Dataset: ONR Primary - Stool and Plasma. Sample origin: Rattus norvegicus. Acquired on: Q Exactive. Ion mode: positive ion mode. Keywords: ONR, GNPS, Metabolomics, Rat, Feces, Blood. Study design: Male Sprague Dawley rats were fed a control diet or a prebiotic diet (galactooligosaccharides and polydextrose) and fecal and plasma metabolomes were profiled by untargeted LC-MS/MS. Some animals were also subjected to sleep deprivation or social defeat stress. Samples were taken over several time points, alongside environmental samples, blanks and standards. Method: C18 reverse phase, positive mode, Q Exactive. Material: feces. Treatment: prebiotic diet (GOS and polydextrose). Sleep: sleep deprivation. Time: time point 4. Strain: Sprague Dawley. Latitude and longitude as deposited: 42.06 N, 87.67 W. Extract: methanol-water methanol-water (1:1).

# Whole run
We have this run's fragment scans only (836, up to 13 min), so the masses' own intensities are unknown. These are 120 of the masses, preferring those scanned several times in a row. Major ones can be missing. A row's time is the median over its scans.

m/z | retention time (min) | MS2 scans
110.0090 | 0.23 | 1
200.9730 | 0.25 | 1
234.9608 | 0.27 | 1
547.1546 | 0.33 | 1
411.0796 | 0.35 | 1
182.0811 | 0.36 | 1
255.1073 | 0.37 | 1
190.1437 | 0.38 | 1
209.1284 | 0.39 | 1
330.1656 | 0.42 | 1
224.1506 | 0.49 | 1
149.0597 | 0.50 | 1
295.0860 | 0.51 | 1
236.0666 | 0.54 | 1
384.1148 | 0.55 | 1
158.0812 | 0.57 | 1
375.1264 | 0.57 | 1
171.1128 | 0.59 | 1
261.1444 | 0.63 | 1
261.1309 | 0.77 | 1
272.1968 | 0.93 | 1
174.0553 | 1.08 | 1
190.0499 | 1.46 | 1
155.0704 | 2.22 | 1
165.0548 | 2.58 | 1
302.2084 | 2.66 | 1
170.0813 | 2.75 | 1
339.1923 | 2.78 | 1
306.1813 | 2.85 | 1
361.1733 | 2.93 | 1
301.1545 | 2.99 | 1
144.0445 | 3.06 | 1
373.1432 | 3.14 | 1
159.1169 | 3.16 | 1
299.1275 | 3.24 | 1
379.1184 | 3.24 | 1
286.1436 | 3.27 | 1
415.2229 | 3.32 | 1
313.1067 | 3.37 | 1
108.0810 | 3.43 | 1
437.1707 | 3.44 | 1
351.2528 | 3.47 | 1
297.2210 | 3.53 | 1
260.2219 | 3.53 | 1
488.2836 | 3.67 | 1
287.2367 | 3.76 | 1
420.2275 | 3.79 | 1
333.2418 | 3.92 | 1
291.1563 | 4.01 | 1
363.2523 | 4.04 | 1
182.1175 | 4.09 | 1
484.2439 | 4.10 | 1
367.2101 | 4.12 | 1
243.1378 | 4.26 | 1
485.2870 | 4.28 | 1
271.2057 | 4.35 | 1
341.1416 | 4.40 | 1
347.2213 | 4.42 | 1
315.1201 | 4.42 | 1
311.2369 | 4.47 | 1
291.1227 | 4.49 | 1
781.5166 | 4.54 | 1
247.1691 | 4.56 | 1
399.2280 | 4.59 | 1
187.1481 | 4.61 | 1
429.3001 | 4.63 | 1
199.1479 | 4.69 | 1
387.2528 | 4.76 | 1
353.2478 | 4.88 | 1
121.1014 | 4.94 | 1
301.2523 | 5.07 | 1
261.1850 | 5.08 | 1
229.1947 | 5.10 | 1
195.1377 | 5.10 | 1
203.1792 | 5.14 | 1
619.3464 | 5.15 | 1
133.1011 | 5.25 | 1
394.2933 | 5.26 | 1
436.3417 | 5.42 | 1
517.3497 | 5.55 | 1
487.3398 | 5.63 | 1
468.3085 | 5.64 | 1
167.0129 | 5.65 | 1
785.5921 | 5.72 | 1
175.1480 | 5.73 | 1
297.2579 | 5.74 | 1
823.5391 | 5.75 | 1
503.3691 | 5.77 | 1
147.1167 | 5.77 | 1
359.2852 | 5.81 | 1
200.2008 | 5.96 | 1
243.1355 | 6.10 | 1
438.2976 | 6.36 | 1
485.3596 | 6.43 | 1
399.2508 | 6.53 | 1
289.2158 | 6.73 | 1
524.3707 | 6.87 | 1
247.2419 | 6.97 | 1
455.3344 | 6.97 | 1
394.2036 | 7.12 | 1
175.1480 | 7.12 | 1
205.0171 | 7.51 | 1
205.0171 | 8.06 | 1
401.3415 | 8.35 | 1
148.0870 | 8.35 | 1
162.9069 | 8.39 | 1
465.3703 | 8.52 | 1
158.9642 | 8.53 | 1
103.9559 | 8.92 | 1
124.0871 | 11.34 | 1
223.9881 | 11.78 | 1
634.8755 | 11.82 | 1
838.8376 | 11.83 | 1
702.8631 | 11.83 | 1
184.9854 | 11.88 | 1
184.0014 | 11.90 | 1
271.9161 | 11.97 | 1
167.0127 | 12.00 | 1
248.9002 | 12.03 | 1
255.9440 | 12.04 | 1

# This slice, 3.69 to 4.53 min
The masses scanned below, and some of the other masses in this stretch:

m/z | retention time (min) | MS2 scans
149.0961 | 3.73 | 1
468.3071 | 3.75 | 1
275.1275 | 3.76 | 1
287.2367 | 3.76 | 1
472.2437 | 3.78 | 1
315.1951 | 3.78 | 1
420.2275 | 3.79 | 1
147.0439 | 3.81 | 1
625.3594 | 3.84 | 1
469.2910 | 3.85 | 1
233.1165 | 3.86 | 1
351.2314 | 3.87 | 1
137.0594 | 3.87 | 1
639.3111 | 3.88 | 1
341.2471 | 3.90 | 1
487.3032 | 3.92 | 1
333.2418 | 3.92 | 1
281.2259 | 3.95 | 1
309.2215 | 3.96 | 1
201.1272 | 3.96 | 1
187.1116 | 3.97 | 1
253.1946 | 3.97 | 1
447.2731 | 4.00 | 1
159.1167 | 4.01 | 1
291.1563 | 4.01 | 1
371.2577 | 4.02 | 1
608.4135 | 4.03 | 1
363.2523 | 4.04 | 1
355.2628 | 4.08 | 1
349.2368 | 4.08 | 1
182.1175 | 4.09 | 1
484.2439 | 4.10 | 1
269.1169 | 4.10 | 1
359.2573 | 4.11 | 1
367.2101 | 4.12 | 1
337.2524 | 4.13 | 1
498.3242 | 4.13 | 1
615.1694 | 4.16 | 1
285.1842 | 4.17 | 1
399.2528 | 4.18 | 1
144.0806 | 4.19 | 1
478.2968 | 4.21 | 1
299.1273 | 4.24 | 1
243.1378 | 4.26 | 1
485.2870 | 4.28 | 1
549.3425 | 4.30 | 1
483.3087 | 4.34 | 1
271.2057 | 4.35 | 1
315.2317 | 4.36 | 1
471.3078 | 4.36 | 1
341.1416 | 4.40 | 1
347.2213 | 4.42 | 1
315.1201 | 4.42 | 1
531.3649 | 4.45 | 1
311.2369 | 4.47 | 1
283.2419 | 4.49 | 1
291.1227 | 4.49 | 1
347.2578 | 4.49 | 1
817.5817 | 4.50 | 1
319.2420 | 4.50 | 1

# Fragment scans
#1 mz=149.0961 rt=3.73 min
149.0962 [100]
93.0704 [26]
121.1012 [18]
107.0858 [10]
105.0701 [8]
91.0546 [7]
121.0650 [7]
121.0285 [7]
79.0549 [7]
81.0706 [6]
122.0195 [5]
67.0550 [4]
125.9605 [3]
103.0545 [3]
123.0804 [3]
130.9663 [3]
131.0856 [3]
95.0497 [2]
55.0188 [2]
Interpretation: Ion formula C10H13O+; adduct and structure open.
Annotated peaks: m/z 55.0188 C3H3O+ loss of C7H10 | m/z 67.0550 C5H7+ loss of C5H6O | m/z 79.0549 C6H7+ loss of C4H6O | m/z 81.0706 C6H9+ loss of C4H4O | m/z 91.0546 C7H7+ loss of C3H6O | m/z 93.0704 C7H9+ loss of C3H4O | m/z 95.0497 C6H7O+ loss of C4H6 | m/z 103.0545 C8H7+ loss of C2H6O | m/z 105.0701 C8H9+ loss of C2H4O | m/z 107.0858 C8H11+ loss of C2H2O | m/z 121.0650 C8H9O+ loss of C2H4 | m/z 121.1012 C9H13+ loss of CO | m/z 123.0804 C8H11O+ loss of C2H2 | m/z 131.0856 C10H11+ loss of H2O | m/z 149.0962 C10H13O+ precursor
Candidates for C10H14O2 [M+H-H2O]+, with the chance of each: 0.04 4-cyclohexa-1,5-dien-1-ylbutanoic acid, O=C(O)CCCC1=CCCC=C1 | 0.96 something else

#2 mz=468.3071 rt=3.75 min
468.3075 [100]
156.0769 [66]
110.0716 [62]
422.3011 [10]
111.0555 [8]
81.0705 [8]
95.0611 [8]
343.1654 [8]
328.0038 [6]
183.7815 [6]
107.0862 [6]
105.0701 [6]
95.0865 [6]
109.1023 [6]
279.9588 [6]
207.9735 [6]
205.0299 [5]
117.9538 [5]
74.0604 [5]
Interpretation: Ion C24H42N3O6+, likely [M+H]+ of C24H41N3O6; structure open. Class: Carboxylic acids and derivatives.
Annotated peaks: m/z 74.0604 C3H8NO+ | m/z 81.0705 C6H9+ | m/z 95.0611 C5H7N2+ | m/z 95.0865 C7H11+ | m/z 105.0701 C8H9+ | m/z 107.0862 C8H11+ | m/z 109.1023 C8H13+ | m/z 110.0716 C5H8N3+ | m/z 111.0555 C5H7N2O+ | m/z 156.0769 C6H10N3O2+ | m/z 422.3011 C23H40N3O4+ loss of CH2O2 | m/z 468.3075 C24H42N3O6+ precursor

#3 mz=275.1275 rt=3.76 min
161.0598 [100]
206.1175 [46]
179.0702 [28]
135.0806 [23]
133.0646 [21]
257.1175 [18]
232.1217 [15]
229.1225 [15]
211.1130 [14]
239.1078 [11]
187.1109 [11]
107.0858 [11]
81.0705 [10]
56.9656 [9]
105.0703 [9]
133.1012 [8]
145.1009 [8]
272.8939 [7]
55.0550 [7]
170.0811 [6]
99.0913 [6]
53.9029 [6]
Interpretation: Ion formula C16H19O4+; adduct and structure open.
Annotated peaks: m/z 55.0550 C4H7+ | m/z 81.0705 C6H9+ loss of C10H10O4 | m/z 105.0703 C8H9+ loss of C8H10O4 | m/z 107.0858 C8H11+ loss of C8H8O4 | m/z 133.0646 C9H9O+ loss of C7H10O3 | m/z 133.1012 C10H13+ loss of C6H6O4 | m/z 135.0806 C9H11O+ loss of C7H8O3 | m/z 145.1009 C11H13+ loss of C5H6O4 | m/z 161.0598 C10H9O2+ loss of C6H10O2 | m/z 179.0702 C10H11O3+ loss of C6H8O | m/z 211.1130 C15H15O+ loss of CH2O2 + H2O | m/z 229.1225 C15H17O2+ loss of CH2O2 | m/z 239.1078 C16H15O2+ loss of 2 H2O | m/z 257.1175 C16H17O3+ loss of H2O

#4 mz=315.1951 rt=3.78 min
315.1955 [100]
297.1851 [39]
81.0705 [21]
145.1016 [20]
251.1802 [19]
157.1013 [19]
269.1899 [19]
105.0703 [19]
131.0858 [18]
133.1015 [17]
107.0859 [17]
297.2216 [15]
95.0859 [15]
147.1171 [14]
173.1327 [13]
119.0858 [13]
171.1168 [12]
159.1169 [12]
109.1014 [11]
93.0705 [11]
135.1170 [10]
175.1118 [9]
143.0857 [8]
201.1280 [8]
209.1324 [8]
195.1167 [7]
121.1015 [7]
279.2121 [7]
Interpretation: Ion formula C20H27O3+; adduct and structure open. Class: Prenol lipids.
Annotated peaks: m/z 81.0705 C6H9+ | m/z 93.0705 C7H9+ | m/z 95.0859 C7H11+ | m/z 105.0703 C8H9+ | m/z 107.0859 C8H11+ | m/z 109.1014 C8H13+ | m/z 119.0858 C9H11+ loss of C11H16O3 | m/z 121.1015 C9H13+ loss of C11H14O3 | m/z 131.0858 C10H11+ loss of C10H16O3 | m/z 133.1015 C10H13+ loss of C10H14O3 | m/z 135.1170 C10H15+ loss of C10H12O3 | m/z 143.0857 C11H11+ loss of C9H16O3 | m/z 145.1016 C11H13+ loss of C9H14O3 | m/z 147.1171 C11H15+ loss of C9H12O3 | m/z 157.1013 C12H13+ loss of C8H14O3 | m/z 159.1169 C12H15+ loss of C8H12O3 | m/z 171.1168 C13H15+ loss of C7H12O3 | m/z 173.1327 C13H17+ loss of C7H10O3 | m/z 175.1118 C12H15O+ loss of C8H12O2 | m/z 195.1167 C15H15+ loss of C5H12O3 | m/z 201.1280 C14H17O+ loss of C6H10O2 | m/z 209.1324 C16H17+ loss of C4H10O3 | m/z 251.1802 C19H23+ loss of CH2O2 + H2O | m/z 269.1899 C19H25O+ loss of CH2O2 | m/z 297.1851 C20H25O2+ loss of H2O | m/z 315.1955 C20H27O3+ precursor
Candidates, with the chance of each: 0.27 CC(C)(O)c1ccc2c(c1)C(O)CC1C(C)(C(=O)O)CCCC21C as [M+H-H2O]+ | 0.04 15-Hydroxy-6-en-dehydroabietic acid, CC(C)(O)c1ccc2c(c1)C=CC1C(C)(C(=O)O)CCCC21C as [M+H]+ | 0.03 CC(C)(O)c1ccc2c(c1)CCC1C(C)(C(=O)O)CCC(O)C21C as [M+H-H2O]+ | 0.66 something else

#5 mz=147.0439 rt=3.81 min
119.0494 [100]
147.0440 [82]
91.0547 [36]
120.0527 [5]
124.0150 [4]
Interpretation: Ion formula C9H7O2+; adduct and structure open.
Annotated peaks: m/z 91.0547 C7H7+ loss of C2O2 | m/z 119.0494 C8H7O+ loss of CO | m/z 147.0440 C9H7O2+ precursor

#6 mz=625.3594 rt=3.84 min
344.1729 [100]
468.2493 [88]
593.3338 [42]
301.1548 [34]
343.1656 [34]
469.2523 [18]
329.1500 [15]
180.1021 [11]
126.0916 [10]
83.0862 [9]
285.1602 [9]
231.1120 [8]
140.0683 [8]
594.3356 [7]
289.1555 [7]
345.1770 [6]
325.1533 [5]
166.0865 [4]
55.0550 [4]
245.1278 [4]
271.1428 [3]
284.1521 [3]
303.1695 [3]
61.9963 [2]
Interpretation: Ion C34H49N4O7+, likely [M+H]+ of C34H48N4O7; structure open. Class: Tetrapyrroles and derivatives.
Annotated peaks: m/z 55.0550 C4H7+ | m/z 83.0862 C6H11+ | m/z 126.0916 C7H12NO+ | m/z 166.0865 C9H12NO2+ | m/z 180.1021 C10H14NO2+ | m/z 285.1602 C17H21N2O2+ | m/z 289.1555 C16H21N2O3+ | m/z 301.1548 C17H21N2O3+ | m/z 329.1500 C18H21N2O4+ | m/z 343.1656 C19H23N2O4+ | m/z 344.1729 C19H24N2O4+• | m/z 468.2493 C26H34N3O5+ loss of C8H15NO2 | m/z 593.3338 C33H45N4O6+ loss of CH4O

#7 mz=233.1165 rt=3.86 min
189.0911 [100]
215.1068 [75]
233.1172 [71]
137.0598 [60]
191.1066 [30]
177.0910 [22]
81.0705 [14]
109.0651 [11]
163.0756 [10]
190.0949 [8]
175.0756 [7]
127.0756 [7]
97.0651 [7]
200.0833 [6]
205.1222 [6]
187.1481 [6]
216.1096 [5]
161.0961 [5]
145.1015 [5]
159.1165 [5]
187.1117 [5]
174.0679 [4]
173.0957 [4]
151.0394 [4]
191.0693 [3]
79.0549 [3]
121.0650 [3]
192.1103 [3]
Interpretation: Ion formula C14H17O3+; adduct and structure open.
Annotated peaks: m/z 81.0705 C6H9+ loss of C8H8O3 | m/z 97.0651 C6H9O+ loss of C8H8O2 | m/z 109.0651 C7H9O+ loss of C7H8O2 | m/z 127.0756 C7H11O2+ loss of C7H6O | m/z 137.0598 C8H9O2+ loss of C6H8O | m/z 145.1015 C11H13+ loss of C3H4O3 | m/z 159.1165 C12H15+ loss of C2H2O3 | m/z 161.0961 C11H13O+ loss of C3H4O2 | m/z 163.0756 C10H11O2+ loss of C4H6O | m/z 175.0756 C11H11O2+ loss of C3H6O | m/z 177.0910 C11H13O2+ loss of C3H4O | m/z 187.1117 C13H15O+ loss of CH2O2 | m/z 189.0911 C12H13O2+ loss of C2H4O | m/z 191.1066 C12H15O2+ loss of C2H2O | m/z 205.1222 C13H17O2+ loss of CO | m/z 215.1068 C14H15O2+ loss of H2O | m/z 233.1172 C14H17O3+ precursor

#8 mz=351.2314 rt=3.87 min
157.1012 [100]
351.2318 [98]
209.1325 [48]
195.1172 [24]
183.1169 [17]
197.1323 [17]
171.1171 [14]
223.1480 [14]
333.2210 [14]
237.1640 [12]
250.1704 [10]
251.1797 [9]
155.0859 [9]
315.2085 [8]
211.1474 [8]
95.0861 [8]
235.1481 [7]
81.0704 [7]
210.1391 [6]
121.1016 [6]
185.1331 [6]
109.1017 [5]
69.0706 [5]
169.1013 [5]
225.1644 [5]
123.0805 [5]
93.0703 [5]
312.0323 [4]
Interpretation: Ion formula C24H31O2+; adduct and structure open.
Annotated peaks: m/z 69.0706 C5H9+ | m/z 81.0704 C6H9+ | m/z 93.0703 C7H9+ | m/z 95.0861 C7H11+ | m/z 109.1017 C8H13+ | m/z 121.1016 C9H13+ | m/z 123.0805 C8H11O+ | m/z 155.0859 C12H11+ loss of C12H20O2 | m/z 157.1012 C12H13+ loss of C12H18O2 | m/z 169.1013 C13H13+ loss of C11H18O2 | m/z 171.1171 C13H15+ loss of C11H16O2 | m/z 183.1169 C14H15+ loss of C10H16O2 | m/z 185.1331 C14H17+ loss of C10H14O2 | m/z 195.1172 C15H15+ loss of C9H16O2 | m/z 197.1323 C15H17+ loss of C9H14O2 | m/z 209.1325 C16H17+ loss of C8H14O2 | m/z 223.1480 C17H19+ loss of C7H12O2 | m/z 225.1644 C17H21+ loss of C7H10O2 | m/z 235.1481 C18H19+ loss of C6H12O2 | m/z 237.1640 C18H21+ loss of C6H10O2 | m/z 251.1797 C19H23+ loss of C5H8O2 | m/z 333.2210 C24H29O+ loss of H2O | m/z 351.2318 C24H31O2+ precursor

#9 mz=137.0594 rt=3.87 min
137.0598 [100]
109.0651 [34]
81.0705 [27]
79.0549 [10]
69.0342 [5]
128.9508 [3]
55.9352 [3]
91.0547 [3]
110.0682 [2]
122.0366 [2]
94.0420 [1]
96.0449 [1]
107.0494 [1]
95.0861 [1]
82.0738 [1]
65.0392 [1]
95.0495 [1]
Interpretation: Ion formula C8H9O2+; adduct and structure open.
Annotated peaks: m/z 69.0342 C4H5O+ loss of C4H4O | m/z 79.0549 C6H7+ loss of C2H2O2 | m/z 81.0705 C6H9+ loss of C2O2 | m/z 91.0547 C7H7+ loss of CH2O2 | m/z 109.0651 C7H9O+ loss of CO | m/z 137.0598 C8H9O2+ precursor

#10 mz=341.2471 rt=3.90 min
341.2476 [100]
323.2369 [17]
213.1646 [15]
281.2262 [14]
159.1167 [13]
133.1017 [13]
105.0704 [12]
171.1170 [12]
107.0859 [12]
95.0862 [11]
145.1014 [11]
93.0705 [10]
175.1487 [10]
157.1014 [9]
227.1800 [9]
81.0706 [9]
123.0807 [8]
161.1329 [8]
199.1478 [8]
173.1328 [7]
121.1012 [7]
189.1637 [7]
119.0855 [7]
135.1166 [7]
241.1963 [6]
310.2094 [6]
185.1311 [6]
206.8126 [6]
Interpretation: Ion formula C23H33O2+; adduct and structure open.
Annotated peaks: m/z 81.0706 C6H9+ | m/z 93.0705 C7H9+ | m/z 95.0862 C7H11+ | m/z 105.0704 C8H9+ | m/z 107.0859 C8H11+ | m/z 119.0855 C9H11+ | m/z 121.1012 C9H13+ | m/z 123.0807 C8H11O+ | m/z 133.1017 C10H13+ | m/z 135.1166 C10H15+ | m/z 145.1014 C11H13+ loss of C12H20O2 | m/z 157.1014 C12H13+ loss of C11H20O2 | m/z 159.1167 C12H15+ loss of C11H18O2 | m/z 161.1329 C12H17+ loss of C11H16O2 | m/z 171.1170 C13H15+ loss of C10H18O2 | m/z 173.1328 C13H17+ loss of C10H16O2 | m/z 175.1487 C13H19+ loss of C10H14O2 | m/z 189.1637 C14H21+ loss of C9H12O2 | m/z 199.1478 C15H19+ loss of C8H14O2 | m/z 213.1646 C16H21+ loss of C7H12O2 | m/z 227.1800 C17H23+ loss of C6H10O2 | m/z 241.1963 C18H25+ loss of C5H8O2 | m/z 281.2262 C21H29+ loss of C2H4O2 | m/z 323.2369 C23H31O+ loss of H2O | m/z 341.2476 C23H33O2+ precursor

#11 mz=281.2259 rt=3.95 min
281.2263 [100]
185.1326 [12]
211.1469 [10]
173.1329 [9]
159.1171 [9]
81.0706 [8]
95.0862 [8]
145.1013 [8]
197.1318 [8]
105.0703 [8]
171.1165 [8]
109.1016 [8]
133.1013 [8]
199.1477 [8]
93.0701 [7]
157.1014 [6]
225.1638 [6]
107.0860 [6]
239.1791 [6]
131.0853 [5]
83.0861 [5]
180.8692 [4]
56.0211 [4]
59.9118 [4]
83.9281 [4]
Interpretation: Ion formula C21H29+; adduct and structure open.
Annotated peaks: m/z 81.0706 C6H9+ | m/z 83.0861 C6H11+ loss of C15H18 | m/z 93.0701 C7H9+ loss of C14H20 | m/z 95.0862 C7H11+ loss of C14H18 | m/z 105.0703 C8H9+ loss of C13H20 | m/z 107.0860 C8H11+ loss of C13H18 | m/z 109.1016 C8H13+ loss of C13H16 | m/z 131.0853 C10H11+ loss of C11H18 | m/z 133.1013 C10H13+ loss of C11H16 | m/z 145.1013 C11H13+ loss of C10H16 | m/z 157.1014 C12H13+ loss of C9H16 | m/z 159.1171 C12H15+ loss of C9H14 | m/z 171.1165 C13H15+ loss of C8H14 | m/z 173.1329 C13H17+ loss of C8H12 | m/z 185.1326 C14H17+ loss of C7H12 | m/z 199.1477 C15H19+ loss of C6H10 | m/z 225.1638 C17H21+ loss of C4H8 | m/z 239.1791 C18H23+ loss of C3H6 | m/z 281.2263 C21H29+ precursor

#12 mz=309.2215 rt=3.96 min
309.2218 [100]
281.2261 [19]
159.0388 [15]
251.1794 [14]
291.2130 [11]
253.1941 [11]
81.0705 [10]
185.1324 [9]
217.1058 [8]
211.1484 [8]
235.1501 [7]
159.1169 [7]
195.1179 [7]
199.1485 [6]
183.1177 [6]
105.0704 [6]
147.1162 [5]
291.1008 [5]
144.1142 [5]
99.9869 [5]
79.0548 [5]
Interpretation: Ion formula C22H29O+; adduct and structure open.
Annotated peaks: m/z 79.0548 C6H7+ | m/z 81.0705 C6H9+ | m/z 105.0704 C8H9+ | m/z 147.1162 C11H15+ loss of C11H14O | m/z 159.1169 C12H15+ loss of C10H14O | m/z 183.1177 C14H15+ loss of C8H14O | m/z 185.1324 C14H17+ loss of C8H12O | m/z 195.1179 C15H15+ loss of C7H14O | m/z 199.1485 C15H19+ loss of C7H10O | m/z 211.1484 C16H19+ loss of C6H10O | m/z 251.1794 C19H23+ loss of C3H6O | m/z 281.2261 C21H29+ loss of CO | m/z 309.2218 C22H29O+ precursor

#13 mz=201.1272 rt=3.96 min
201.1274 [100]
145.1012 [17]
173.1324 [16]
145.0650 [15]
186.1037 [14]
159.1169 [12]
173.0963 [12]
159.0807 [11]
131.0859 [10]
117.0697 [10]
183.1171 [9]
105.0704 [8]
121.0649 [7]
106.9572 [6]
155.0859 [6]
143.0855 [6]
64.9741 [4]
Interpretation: Ion formula C14H17O+; adduct and structure open.
Annotated peaks: m/z 105.0704 C8H9+ loss of C6H8O | m/z 117.0697 C9H9+ loss of C5H8O | m/z 121.0649 C8H9O+ loss of C6H8 | m/z 131.0859 C10H11+ loss of C4H6O | m/z 143.0855 C11H11+ loss of C3H6O | m/z 145.0650 C10H9O+ loss of C4H8 | m/z 145.1012 C11H13+ loss of C3H4O | m/z 155.0859 C12H11+ loss of C2H6O | m/z 159.0807 C11H11O+ loss of C3H6 | m/z 159.1169 C12H15+ loss of C2H2O | m/z 173.0963 C12H13O+ loss of C2H4 | m/z 173.1324 C13H17+ loss of CO | m/z 183.1171 C14H15+ loss of H2O | m/z 186.1037 C13H14O+• | m/z 201.1274 C14H17O+ precursor

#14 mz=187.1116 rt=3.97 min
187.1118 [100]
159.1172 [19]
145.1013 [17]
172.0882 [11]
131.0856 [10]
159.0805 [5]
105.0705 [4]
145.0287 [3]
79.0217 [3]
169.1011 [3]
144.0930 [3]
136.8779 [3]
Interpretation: Ion formula C13H15O+; adduct and structure open.
Annotated peaks: m/z 105.0705 C8H9+ loss of C5H6O | m/z 131.0856 C10H11+ loss of C3H4O | m/z 144.0930 C11H12+• | m/z 145.1013 C11H13+ loss of C2H2O | m/z 159.0805 C11H11O+ loss of C2H4 | m/z 159.1172 C12H15+ loss of CO | m/z 169.1011 C13H13+ loss of H2O | m/z 172.0882 C12H12O+• | m/z 187.1118 C13H15O+ precursor

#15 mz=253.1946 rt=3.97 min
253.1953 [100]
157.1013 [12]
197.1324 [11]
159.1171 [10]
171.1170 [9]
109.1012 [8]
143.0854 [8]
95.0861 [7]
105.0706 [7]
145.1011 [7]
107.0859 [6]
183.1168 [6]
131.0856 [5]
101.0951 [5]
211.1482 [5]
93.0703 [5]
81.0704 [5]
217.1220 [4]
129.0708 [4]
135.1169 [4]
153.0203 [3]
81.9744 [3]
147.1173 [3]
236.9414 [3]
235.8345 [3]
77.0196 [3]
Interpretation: Ion formula C19H25+; adduct and structure open.
Annotated peaks: m/z 81.0704 C6H9+ loss of C13H16 | m/z 93.0703 C7H9+ loss of C12H16 | m/z 95.0861 C7H11+ loss of C12H14 | m/z 105.0706 C8H9+ loss of C11H16 | m/z 107.0859 C8H11+ loss of C11H14 | m/z 109.1012 C8H13+ loss of C11H12 | m/z 129.0708 C10H9+ loss of C9H16 | m/z 131.0856 C10H11+ loss of C9H14 | m/z 135.1169 C10H15+ loss of C9H10 | m/z 143.0854 C11H11+ loss of C8H14 | m/z 145.1011 C11H13+ loss of C8H12 | m/z 147.1173 C11H15+ loss of C8H10 | m/z 157.1013 C12H13+ loss of C7H12 | m/z 159.1171 C12H15+ loss of C7H10 | m/z 171.1170 C13H15+ loss of C6H10 | m/z 183.1168 C14H15+ loss of C5H10 | m/z 197.1324 C15H17+ loss of C4H8 | m/z 211.1482 C16H19+ loss of C3H6 | m/z 253.1953 C19H25+ precursor
Candidates, with the chance of each: 0.10 CC12CCC(O)CC1=CCC1C2CCC23CC2=CCC13 as [M+H-H2O]+ | 0.08 Dehydroepiandrosterone, CC12CCC3C(CC=C4CC(O)CCC43C)C1CCC2=O as [M+H-2H2O]+ | 0.03 CC12C=CCC1C1C(O)C=C3CC(O)CCC3(C)C1CC2 as [M+H-2H2O]+ (in silico) | 0.79 something else

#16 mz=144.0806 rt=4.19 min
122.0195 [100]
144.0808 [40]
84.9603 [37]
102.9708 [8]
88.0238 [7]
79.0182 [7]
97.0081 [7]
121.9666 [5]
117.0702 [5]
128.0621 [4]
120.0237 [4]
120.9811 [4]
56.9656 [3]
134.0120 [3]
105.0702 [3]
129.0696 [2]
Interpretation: Best ion formula, uncertain: C10H10N+. May be an in-source fragment. Some main peaks are unassigned, so the spectrum may be mixed.

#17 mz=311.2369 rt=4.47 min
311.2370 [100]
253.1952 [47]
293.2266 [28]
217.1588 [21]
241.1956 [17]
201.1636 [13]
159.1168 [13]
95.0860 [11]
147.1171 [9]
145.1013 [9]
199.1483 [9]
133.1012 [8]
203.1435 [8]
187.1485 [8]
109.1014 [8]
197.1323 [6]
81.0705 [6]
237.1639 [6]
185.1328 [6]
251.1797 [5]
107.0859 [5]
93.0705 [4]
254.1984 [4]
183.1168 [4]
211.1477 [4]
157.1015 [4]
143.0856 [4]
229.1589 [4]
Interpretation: Ion formula C22H31O+; adduct and structure open.
Annotated peaks: m/z 81.0705 C6H9+ | m/z 93.0705 C7H9+ | m/z 95.0860 C7H11+ | m/z 107.0859 C8H11+ | m/z 109.1014 C8H13+ | m/z 133.1012 C10H13+ loss of C12H18O | m/z 143.0856 C11H11+ loss of C11H20O | m/z 145.1013 C11H13+ loss of C11H18O | m/z 147.1171 C11H15+ loss of C11H16O | m/z 157.1015 C12H13+ loss of C10H18O | m/z 159.1168 C12H15+ loss of C10H16O | m/z 183.1168 C14H15+ loss of C8H16O | m/z 185.1328 C14H17+ loss of C8H14O | m/z 187.1485 C14H19+ loss of C8H12O | m/z 197.1323 C15H17+ loss of C7H14O | m/z 199.1483 C15H19+ loss of C7H12O | m/z 201.1636 C15H21+ loss of C7H10O | m/z 203.1435 C14H19O+ loss of C8H12 | m/z 211.1477 C16H19+ loss of C6H12O | m/z 217.1588 C15H21O+ loss of C7H10 | m/z 229.1589 C16H21O+ loss of C6H10 | m/z 237.1639 C18H21+ loss of C4H10O | m/z 241.1956 C18H25+ loss of C4H6O | m/z 251.1797 C19H23+ loss of C3H8O | m/z 253.1952 C19H25+ loss of C3H6O | m/z 293.2266 C22H29+ loss of H2O | m/z 311.2370 C22H31O+ precursor
Candidates for C22H32O2 [M+H-H2O]+, with the chance of each: 0.30 CC(C=O)C1CCC2C3=CC=C4CC(O)CCC4(C)C3CCC21C | 0.03 CC#CC1(O)CCC2C3CCC4CC(=O)CCC4(C)C3CCC21C | 0.67 something else

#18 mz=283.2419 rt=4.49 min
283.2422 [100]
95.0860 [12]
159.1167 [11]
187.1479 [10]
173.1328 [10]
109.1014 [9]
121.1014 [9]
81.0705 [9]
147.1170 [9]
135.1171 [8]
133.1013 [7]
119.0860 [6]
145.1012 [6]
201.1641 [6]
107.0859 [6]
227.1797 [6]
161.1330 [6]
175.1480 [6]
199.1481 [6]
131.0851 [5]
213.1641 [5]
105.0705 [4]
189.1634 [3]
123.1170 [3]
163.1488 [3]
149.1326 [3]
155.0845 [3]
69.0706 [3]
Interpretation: Ion formula C21H31+; adduct and structure open.
Annotated peaks: m/z 69.0706 C5H9+ | m/z 81.0705 C6H9+ | m/z 95.0860 C7H11+ loss of C14H20 | m/z 105.0705 C8H9+ loss of C13H22 | m/z 107.0859 C8H11+ loss of C13H20 | m/z 109.1014 C8H13+ loss of C13H18 | m/z 119.0860 C9H11+ loss of C12H20 | m/z 121.1014 C9H13+ loss of C12H18 | m/z 123.1170 C9H15+ loss of C12H16 | m/z 131.0851 C10H11+ loss of C11H20 | m/z 133.1013 C10H13+ loss of C11H18 | m/z 135.1171 C10H15+ loss of C11H16 | m/z 145.1012 C11H13+ loss of C10H18 | m/z 147.1170 C11H15+ loss of C10H16 | m/z 149.1326 C11H17+ loss of C10H14 | m/z 159.1167 C12H15+ loss of C9H16 | m/z 161.1330 C12H17+ loss of C9H14 | m/z 163.1488 C12H19+ loss of C9H12 | m/z 173.1328 C13H17+ loss of C8H14 | m/z 175.1480 C13H19+ loss of C8H12 | m/z 187.1479 C14H19+ loss of C7H12 | m/z 189.1634 C14H21+ loss of C7H10 | m/z 199.1481 C15H19+ loss of C6H12 | m/z 201.1641 C15H21+ loss of C6H10 | m/z 213.1641 C16H21+ loss of C5H10 | m/z 227.1797 C17H23+ loss of C4H8 | m/z 283.2422 C21H31+ precursor
Candidates for C21H34O2 [M+H-2H2O]+, with the chance of each: 0.06 C=CC1CCC2C3C(O)CC4CC(O)CCC4(C)C3CCC12C | 0.06 C=CC1CCC2C3CCC4CC(O)CCC4(C)C3CC(O)C12C | 0.88 something else

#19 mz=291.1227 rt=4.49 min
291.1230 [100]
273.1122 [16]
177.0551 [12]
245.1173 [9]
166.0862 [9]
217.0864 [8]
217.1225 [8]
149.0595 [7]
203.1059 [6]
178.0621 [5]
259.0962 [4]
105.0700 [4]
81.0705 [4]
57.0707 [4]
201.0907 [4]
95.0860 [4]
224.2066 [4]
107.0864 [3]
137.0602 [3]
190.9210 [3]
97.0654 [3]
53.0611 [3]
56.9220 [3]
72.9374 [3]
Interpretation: Ion C16H19O5+, likely [M+H]+ of C16H18O5; structure open.
Annotated peaks: m/z 57.0707 C4H9+ | m/z 81.0705 C6H9+ | m/z 95.0860 C7H11+ loss of C9H8O5 | m/z 97.0654 C6H9O+ loss of C10H10O4 | m/z 105.0700 C8H9+ loss of C8H10O5 | m/z 107.0864 C8H11+ loss of C8H8O5 | m/z 137.0602 C8H9O2+ loss of C8H10O3 | m/z 149.0595 C9H9O2+ loss of C7H10O3 | m/z 177.0551 C10H9O3+ loss of C6H10O2 | m/z 178.0621 C10H10O3+• | m/z 201.0907 C13H13O2+ loss of C3H6O3 | m/z 217.0864 C13H13O3+ loss of C3H6O2 | m/z 217.1225 C14H17O2+ loss of C2H2O3 | m/z 245.1173 C15H17O3+ loss of CH2O2 | m/z 259.0962 C15H15O4+ loss of CH4O | m/z 273.1122 C16H17O4+ loss of H2O | m/z 291.1230 C16H19O5+ precursor

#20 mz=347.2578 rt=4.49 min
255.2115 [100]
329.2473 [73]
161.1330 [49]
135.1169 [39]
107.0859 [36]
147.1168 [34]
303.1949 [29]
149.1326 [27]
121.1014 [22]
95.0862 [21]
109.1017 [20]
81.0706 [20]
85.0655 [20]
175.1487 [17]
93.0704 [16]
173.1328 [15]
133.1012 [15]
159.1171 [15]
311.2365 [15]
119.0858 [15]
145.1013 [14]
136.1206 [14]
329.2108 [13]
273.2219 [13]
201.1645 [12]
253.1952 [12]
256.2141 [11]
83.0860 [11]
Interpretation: Ion formula C22H35O3+; adduct and structure open. Class: Steroids and steroid derivatives.
Annotated peaks: m/z 81.0706 C6H9+ | m/z 83.0860 C6H11+ | m/z 85.0655 C5H9O+ | m/z 93.0704 C7H9+ | m/z 95.0862 C7H11+ | m/z 107.0859 C8H11+ | m/z 109.1017 C8H13+ | m/z 119.0858 C9H11+ | m/z 121.1014 C9H13+ | m/z 133.1012 C10H13+ | m/z 135.1169 C10H15+ | m/z 145.1013 C11H13+ | m/z 147.1168 C11H15+ | m/z 149.1326 C11H17+ loss of C11H18O3 | m/z 159.1171 C12H15+ loss of C10H20O3 | m/z 161.1330 C12H17+ loss of C10H18O3 | m/z 173.1328 C13H17+ loss of C9H18O3 | m/z 175.1487 C13H19+ loss of C9H16O3 | m/z 201.1645 C15H21+ loss of C7H14O3 | m/z 253.1952 C19H25+ | m/z 255.2115 C19H27+ loss of C3H8O3 | m/z 273.2219 C19H29O+ loss of C3H6O2 | m/z 329.2473 C22H33O2+ loss of H2O
Candidates for C22H34O3 [M+H]+, with the chance of each: 0.15 CC1C(=O)OC2CC3C4CCC5CC(O)CCC5(C)C4CCC3(C)C21 | 0.85 something else

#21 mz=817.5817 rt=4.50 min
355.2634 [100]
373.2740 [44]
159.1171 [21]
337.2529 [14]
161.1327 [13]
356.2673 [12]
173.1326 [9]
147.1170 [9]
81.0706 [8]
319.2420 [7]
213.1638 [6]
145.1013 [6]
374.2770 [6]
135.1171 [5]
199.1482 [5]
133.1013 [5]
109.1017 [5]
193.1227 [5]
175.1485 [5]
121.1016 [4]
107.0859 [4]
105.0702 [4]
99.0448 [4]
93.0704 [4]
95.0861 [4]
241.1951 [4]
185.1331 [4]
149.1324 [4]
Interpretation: Ion formula C48H81O10+; adduct and structure open. Class: Steroids and steroid derivatives.
Annotated peaks: m/z 81.0706 C6H9+ | m/z 109.1017 C8H13+ | m/z 121.1016 C9H13+ | m/z 133.1013 C10H13+ | m/z 135.1171 C10H15+ | m/z 145.1013 C11H13+ | m/z 147.1170 C11H15+ | m/z 159.1171 C12H15+ | m/z 161.1327 C12H17+ | m/z 173.1326 C13H17+ | m/z 175.1485 C13H19+ | m/z 193.1227 C12H17O2+ | m/z 199.1482 C15H19+ | m/z 213.1638 C16H21+ | m/z 319.2420 C24H31+ | m/z 337.2529 C24H33O+ | m/z 355.2634 C24H35O2+ | m/z 373.2740 C24H37O3+

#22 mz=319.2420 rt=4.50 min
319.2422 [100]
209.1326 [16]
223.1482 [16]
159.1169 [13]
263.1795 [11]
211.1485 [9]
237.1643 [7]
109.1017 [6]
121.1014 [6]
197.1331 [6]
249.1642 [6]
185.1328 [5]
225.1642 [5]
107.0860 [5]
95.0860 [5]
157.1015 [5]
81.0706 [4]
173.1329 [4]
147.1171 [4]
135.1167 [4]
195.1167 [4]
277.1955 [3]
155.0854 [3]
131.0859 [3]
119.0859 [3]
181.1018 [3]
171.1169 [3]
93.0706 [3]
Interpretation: Ion formula C24H31+; adduct and structure open. This ion alone may not settle the call.
Annotated peaks: m/z 81.0706 C6H9+ | m/z 93.0706 C7H9+ | m/z 95.0860 C7H11+ | m/z 107.0860 C8H11+ | m/z 109.1017 C8H13+ | m/z 119.0859 C9H11+ | m/z 121.1014 C9H13+ loss of C15H18 | m/z 131.0859 C10H11+ loss of C14H20 | m/z 135.1167 C10H15+ loss of C14H16 | m/z 147.1171 C11H15+ loss of C13H16 | m/z 155.0854 C12H11+ loss of C12H20 | m/z 157.1015 C12H13+ loss of C12H18 | m/z 159.1169 C12H15+ loss of C12H16 | m/z 171.1169 C13H15+ loss of C11H16 | m/z 173.1329 C13H17+ loss of C11H14 | m/z 181.1018 C14H13+ loss of C10H18 | m/z 185.1328 C14H17+ loss of C10H14 | m/z 195.1167 C15H15+ loss of C9H16 | m/z 197.1331 C15H17+ loss of C9H14 | m/z 209.1326 C16H17+ loss of C8H14 | m/z 211.1485 C16H19+ loss of C8H12 | m/z 223.1482 C17H19+ loss of C7H12 | m/z 225.1642 C17H21+ loss of C7H10 | m/z 237.1643 C18H21+ loss of C6H10 | m/z 249.1642 C19H21+ loss of C5H10 | m/z 263.1795 C20H23+ loss of C4H8 | m/z 277.1955 C21H25+ loss of C3H6 | m/z 319.2422 C24H31+ precursor

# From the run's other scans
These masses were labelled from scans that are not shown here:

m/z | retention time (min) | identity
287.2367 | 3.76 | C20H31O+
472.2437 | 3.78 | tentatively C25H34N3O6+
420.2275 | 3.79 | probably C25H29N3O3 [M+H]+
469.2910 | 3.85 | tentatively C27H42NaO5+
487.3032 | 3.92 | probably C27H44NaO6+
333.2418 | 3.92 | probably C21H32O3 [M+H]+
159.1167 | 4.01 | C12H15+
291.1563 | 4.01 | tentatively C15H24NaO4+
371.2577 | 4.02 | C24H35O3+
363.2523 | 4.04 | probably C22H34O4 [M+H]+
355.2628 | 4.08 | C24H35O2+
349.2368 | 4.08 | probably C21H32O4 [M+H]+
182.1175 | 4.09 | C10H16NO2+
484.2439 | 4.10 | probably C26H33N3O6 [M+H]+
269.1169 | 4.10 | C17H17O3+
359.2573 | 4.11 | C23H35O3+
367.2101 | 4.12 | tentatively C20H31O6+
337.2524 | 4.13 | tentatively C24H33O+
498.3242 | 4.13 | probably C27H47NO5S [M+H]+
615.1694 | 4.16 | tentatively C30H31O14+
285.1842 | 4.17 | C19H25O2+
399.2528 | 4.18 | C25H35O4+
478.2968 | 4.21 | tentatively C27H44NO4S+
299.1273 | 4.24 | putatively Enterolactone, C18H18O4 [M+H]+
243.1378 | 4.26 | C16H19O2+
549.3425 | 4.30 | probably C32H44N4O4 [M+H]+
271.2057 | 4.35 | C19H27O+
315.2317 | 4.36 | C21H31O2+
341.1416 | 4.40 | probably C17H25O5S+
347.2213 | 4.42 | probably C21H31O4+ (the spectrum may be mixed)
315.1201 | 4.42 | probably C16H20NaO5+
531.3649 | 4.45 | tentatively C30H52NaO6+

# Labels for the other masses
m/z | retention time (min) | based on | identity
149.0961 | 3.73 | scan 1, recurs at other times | C10H13O+ (perhaps background, or a peak's tail)
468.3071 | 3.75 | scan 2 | probably C24H41N3O6 [M+H]+
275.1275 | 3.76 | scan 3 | C16H19O4+
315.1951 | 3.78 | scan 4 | C20H27O3+
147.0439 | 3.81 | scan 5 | C9H7O2+
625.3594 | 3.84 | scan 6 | probably C34H48N4O7 [M+H]+
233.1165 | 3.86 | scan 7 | C14H17O3+
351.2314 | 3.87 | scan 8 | C24H31O2+
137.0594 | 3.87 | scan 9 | C8H9O2+
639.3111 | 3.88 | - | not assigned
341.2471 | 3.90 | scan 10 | C23H33O2+
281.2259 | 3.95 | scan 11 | C21H29+
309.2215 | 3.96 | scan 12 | C22H29O+
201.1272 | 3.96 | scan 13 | C14H17O+
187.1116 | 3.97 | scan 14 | C13H15O+
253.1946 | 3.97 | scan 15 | C19H25+
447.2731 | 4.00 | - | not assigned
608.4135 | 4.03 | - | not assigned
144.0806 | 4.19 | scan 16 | tentatively C10H10N+ (the spectrum may be mixed)
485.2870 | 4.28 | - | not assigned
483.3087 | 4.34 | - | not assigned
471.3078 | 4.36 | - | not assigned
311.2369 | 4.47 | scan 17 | C22H31O+
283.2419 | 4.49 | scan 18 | C21H31+
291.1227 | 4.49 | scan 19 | probably C16H18O5 [M+H]+
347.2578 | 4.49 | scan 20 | C22H35O3+
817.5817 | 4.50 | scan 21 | C48H81O10+
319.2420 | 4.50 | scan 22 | probably C24H31+